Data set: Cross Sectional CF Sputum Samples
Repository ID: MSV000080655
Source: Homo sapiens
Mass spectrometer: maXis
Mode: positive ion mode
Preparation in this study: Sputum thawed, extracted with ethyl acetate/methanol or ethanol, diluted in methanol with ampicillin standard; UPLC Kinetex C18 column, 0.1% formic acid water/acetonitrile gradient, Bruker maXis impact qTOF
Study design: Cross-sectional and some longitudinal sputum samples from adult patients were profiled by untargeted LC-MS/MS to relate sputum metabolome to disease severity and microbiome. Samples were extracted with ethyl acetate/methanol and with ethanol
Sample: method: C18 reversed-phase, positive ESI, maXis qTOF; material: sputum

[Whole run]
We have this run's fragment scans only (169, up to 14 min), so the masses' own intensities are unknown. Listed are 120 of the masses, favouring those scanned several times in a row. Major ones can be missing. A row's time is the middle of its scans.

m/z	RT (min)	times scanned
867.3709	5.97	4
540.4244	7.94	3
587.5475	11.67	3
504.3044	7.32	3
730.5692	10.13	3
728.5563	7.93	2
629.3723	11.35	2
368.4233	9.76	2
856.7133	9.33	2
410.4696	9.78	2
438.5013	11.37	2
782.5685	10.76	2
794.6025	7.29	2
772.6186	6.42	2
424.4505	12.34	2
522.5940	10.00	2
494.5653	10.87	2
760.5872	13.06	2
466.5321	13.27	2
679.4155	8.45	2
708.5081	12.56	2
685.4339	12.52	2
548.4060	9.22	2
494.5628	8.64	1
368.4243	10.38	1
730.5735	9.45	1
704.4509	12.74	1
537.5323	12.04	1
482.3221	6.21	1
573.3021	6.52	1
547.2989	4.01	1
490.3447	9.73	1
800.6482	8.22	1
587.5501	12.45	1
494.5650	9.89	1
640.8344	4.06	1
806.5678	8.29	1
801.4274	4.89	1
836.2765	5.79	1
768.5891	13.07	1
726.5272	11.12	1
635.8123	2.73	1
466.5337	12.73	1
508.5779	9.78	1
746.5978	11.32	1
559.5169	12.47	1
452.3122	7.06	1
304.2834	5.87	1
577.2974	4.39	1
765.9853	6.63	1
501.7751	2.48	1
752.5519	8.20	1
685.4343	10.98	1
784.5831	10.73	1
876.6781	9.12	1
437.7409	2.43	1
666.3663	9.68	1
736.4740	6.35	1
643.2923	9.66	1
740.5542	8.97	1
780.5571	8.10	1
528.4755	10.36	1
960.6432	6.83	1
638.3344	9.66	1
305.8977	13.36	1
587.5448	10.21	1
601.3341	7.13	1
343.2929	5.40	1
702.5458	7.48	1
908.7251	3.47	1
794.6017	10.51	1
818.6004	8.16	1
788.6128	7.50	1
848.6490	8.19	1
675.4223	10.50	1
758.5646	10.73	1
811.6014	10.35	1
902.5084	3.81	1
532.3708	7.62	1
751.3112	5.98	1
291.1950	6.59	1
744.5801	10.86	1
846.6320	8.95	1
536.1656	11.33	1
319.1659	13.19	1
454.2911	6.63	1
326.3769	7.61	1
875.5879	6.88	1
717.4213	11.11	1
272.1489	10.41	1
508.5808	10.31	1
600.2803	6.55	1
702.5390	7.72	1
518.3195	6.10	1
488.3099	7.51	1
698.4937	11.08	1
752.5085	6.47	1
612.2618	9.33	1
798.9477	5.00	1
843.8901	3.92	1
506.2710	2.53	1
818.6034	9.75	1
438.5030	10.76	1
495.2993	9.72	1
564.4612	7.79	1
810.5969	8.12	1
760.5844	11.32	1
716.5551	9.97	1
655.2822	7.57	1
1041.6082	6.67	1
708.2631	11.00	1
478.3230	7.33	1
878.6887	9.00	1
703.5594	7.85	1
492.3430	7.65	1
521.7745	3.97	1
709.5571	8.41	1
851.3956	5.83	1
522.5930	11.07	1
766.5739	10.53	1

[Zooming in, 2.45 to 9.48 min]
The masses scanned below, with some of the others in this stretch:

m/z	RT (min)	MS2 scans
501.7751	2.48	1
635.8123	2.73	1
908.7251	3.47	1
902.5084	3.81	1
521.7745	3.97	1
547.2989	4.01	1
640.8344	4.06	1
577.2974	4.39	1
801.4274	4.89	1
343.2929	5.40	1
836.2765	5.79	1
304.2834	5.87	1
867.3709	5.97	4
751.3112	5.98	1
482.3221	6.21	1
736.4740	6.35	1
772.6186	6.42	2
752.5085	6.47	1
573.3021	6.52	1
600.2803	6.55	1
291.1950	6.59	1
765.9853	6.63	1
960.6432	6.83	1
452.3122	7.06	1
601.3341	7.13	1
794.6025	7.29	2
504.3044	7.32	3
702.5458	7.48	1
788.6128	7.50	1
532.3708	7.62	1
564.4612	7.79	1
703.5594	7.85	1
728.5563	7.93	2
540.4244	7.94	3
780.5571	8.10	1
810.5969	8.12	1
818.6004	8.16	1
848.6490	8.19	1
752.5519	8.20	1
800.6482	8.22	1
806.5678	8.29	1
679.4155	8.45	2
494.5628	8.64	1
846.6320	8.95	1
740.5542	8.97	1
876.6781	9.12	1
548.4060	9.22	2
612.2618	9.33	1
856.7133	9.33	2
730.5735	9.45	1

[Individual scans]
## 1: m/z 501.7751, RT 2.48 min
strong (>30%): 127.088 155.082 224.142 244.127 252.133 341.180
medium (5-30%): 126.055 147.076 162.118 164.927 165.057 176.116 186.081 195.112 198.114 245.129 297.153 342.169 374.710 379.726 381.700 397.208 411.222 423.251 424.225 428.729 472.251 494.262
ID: Fragments with one fitting formula: 147.076 C5H11N2O3+, 127.088 C6H11N2O+.

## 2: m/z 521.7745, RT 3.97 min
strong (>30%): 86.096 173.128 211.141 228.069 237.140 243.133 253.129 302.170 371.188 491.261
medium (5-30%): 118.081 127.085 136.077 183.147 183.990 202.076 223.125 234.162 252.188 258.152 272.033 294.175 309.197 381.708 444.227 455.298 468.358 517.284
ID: Fragments with one fitting formula: 86.096 C5H12N+.

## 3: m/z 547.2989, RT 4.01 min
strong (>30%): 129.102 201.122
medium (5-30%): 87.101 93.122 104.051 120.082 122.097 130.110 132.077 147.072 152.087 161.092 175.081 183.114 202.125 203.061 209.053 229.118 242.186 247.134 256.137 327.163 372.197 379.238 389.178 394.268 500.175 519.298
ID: Fragments with one fitting formula: 161.092 C6H13N2O3+, 122.097 C8H12N+, 120.082 C8H10N+.

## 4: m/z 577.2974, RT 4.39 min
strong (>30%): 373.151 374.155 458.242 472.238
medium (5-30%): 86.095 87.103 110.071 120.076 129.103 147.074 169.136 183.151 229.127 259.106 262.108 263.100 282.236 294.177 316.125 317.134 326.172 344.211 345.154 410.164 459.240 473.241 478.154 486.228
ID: Fragments with one fitting formula: 129.103 C6H13N2O+, 86.095 C5H12N+.

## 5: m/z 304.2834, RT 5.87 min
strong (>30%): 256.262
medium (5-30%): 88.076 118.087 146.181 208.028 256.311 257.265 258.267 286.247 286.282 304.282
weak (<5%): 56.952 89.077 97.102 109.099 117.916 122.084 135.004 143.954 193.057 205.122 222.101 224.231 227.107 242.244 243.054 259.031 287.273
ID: Best ion formula, uncertain: C17H38NO3+.
Fragment ions:
- 88.076 = C4H10NO+
- 97.102 = C7H13+
- 118.087 = C5H12NO2+
- 256.262 = C16H34NO+ loss of CH4O2
- 304.282 = C17H38NO3+ (precursor)

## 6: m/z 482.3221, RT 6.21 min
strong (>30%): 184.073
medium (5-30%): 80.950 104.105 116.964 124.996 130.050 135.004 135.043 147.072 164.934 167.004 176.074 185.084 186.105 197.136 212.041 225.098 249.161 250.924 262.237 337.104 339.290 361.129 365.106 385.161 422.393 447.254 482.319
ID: Fragments with one fitting formula: 130.050 C5H8NO3+. Formula candidates: C23H49NO7P+, score 0.15.

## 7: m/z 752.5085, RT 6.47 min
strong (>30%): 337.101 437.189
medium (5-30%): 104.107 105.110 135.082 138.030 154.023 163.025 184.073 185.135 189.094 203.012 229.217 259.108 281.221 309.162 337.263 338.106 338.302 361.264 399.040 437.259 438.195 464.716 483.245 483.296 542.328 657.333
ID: Fragments with one fitting formula: 104.107 C5H14NO+.

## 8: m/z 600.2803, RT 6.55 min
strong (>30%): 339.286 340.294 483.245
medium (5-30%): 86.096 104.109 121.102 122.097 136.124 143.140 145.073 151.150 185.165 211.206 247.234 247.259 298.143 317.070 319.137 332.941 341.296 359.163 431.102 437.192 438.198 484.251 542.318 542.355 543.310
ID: Fragments with one fitting formula: 122.097 C8H12N+, 121.102 C9H13+, 86.096 C5H12N+.

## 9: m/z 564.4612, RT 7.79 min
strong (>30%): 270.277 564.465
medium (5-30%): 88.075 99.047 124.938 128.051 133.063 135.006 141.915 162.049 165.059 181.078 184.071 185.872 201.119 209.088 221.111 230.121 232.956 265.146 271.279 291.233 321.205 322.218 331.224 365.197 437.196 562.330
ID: Fragments with one fitting formula: 128.051 C9H6N+, 88.075 C4H10NO+.

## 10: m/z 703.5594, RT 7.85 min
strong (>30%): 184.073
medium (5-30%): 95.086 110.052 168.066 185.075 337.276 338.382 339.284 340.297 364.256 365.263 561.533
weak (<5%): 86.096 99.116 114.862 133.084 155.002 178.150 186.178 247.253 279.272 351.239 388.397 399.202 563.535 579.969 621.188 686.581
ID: Fragments with one fitting formula: 168.066 C8H10NO3+, 95.086 C7H11+.

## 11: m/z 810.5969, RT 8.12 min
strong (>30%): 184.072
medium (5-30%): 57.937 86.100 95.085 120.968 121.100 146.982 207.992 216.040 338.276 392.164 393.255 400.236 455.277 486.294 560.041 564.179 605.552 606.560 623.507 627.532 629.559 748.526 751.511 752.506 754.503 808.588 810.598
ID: Probably PC 38:4, C46H84NO8P, as [M+H]+.
Fragment ions:
- 95.085 = C7H11+
- 120.968 = C2H2O4P+
- 207.992 = C9H5O4P+•
- 455.277 = C21H44O8P+
- 486.294 = C25H45NO6P+
- 605.552 = C39H73O4+
- 627.532 = C41H71O4+
- 748.526 = C43H75NO7P+
- 810.598 = C46H85NO8P+ (precursor)

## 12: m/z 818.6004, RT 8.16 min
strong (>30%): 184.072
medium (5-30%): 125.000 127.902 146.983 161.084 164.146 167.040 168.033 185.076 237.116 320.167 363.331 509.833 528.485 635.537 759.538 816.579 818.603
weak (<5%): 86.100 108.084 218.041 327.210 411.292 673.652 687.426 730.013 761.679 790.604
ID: Best ion formula, uncertain: C48H85NO7P+.
Fragment ions:
- 125.000 = C2H6O4P+
- 146.983 = C4H4O4P+
- 673.652 = C45H85O3+
- 818.603 = C48H85NO7P+ (precursor)

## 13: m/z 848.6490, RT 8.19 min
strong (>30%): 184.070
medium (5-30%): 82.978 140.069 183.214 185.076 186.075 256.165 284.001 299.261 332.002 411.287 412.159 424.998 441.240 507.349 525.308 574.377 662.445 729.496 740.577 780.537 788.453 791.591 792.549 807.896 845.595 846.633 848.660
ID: Best ion formula, uncertain: C48H92NNaO7P+. Another ion of the same compound would help confirm this.

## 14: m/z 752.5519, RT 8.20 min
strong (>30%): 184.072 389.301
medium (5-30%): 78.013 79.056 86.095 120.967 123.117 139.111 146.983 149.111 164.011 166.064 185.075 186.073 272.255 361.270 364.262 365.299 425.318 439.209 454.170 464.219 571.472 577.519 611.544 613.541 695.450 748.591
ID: Best ion formula, uncertain: C43H79NO7P+. A better scan would help confirm this.

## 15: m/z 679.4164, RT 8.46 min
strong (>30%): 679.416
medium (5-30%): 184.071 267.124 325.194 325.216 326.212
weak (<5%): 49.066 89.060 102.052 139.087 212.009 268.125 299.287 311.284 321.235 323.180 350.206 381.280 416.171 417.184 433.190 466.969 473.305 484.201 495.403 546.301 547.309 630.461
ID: Fragments with one fitting formula: 139.087 C7H11N2O+, 89.060 C4H9O2+.

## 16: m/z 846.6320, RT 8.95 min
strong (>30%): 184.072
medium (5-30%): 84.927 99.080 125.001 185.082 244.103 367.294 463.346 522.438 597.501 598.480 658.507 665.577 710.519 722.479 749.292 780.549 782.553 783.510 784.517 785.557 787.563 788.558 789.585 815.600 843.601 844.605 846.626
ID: Best ion formula, uncertain: C48H90NNaO7P+. Another ion of the same compound would help confirm this.
Fragment ions:
- 99.080 = C6H11O+
- 787.563 = C45H81NaO7P+ loss of C3H9N
- 788.558 = C44H80NNaO7P+ loss of C4H10
- 846.626 = C48H90NNaO7P+ (precursor)

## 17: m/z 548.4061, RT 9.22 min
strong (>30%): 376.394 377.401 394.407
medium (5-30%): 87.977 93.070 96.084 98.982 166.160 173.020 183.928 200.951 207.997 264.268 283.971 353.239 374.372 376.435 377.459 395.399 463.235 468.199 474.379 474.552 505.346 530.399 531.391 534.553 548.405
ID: Probably LPE O-24:2, C29H58NO6P, as [M+H]+.

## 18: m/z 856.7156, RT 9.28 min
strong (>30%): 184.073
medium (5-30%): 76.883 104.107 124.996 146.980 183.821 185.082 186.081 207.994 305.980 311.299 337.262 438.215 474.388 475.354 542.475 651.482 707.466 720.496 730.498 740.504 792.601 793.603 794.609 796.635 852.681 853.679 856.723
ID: A weak lead: LPC 42:2, C50H98NO7P, [M+H]+.
Fragment ions:
- 104.107 = C5H14NO+
- 185.082 = C9H13O4+
- 475.354 = C26H52O5P+
- 856.723 = C50H99NO7P+ (precursor)

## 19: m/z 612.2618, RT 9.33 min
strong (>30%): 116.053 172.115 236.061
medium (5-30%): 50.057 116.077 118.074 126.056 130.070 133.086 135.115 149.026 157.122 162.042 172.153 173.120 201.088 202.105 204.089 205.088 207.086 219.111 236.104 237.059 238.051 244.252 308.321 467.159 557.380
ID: Fragments with one fitting formula: 133.086 C6H13O3+.

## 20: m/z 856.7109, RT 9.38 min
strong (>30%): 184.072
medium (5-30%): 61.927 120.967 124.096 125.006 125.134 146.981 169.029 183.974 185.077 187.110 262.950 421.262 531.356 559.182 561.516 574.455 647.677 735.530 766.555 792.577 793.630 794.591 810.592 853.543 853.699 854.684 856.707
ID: A weak lead: PC O-42:2, C50H98NO7P, [M+H]+. A better scan would help confirm this.

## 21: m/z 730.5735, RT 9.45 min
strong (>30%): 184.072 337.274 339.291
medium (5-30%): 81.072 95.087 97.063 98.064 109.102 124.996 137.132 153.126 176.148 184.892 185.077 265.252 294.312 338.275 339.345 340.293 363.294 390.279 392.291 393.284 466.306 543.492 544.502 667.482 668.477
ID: Best ion formula, uncertain: C41H81NO7P+. Class: Glycerophospholipids.
Fragment ions:
- 109.102 = C8H13+
- 137.132 = C10H17+
- 265.252 = C18H33O+
- 337.274 = C21H37O3+
- 339.291 = C21H39O3+
- 392.291 = C20H43NO4P+
- 543.492 = C33H68O3P+
- 544.502 = C40H64+•

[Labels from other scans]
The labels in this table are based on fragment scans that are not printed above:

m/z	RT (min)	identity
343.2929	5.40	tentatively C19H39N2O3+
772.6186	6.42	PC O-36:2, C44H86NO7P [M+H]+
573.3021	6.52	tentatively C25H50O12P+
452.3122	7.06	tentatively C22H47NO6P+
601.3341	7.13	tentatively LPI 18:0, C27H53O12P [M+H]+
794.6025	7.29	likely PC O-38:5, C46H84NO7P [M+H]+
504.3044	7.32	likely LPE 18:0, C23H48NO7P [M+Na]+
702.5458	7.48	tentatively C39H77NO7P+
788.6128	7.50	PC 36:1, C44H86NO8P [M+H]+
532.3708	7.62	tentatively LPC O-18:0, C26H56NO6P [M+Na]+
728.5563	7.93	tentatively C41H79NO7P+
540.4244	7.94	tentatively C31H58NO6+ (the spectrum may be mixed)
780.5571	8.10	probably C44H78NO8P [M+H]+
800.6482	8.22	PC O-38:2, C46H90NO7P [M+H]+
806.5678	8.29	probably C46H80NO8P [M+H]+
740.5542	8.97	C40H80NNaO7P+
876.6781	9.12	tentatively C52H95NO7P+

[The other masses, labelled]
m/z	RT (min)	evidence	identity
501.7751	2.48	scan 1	not assigned
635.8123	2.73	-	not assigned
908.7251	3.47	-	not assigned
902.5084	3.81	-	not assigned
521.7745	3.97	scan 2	not assigned
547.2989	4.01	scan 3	not assigned
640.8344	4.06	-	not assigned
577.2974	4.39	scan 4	not assigned
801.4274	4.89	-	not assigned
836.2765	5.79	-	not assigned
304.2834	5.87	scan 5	tentatively C17H38NO3+
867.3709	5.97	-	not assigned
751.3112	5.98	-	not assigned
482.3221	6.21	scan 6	not assigned
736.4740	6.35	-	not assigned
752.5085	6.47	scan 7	not assigned
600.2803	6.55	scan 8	not assigned
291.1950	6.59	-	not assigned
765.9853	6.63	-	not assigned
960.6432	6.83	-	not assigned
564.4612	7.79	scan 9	not assigned
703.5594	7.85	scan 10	not assigned
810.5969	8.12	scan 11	likely PC 38:4, C46H84NO8P [M+H]+
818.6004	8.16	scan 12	tentatively C48H85NO7P+
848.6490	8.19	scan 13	tentatively C48H92NNaO7P+
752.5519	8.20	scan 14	tentatively C43H79NO7P+
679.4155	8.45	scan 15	not assigned
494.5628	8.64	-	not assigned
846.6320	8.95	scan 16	tentatively C48H90NNaO7P+
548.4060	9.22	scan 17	likely LPE O-24:2, C29H58NO6P [M+H]+
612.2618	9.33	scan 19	not assigned
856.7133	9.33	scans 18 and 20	tentatively LPC 42:2, C50H98NO7P [M+H]+
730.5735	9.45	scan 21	tentatively C41H81NO7P+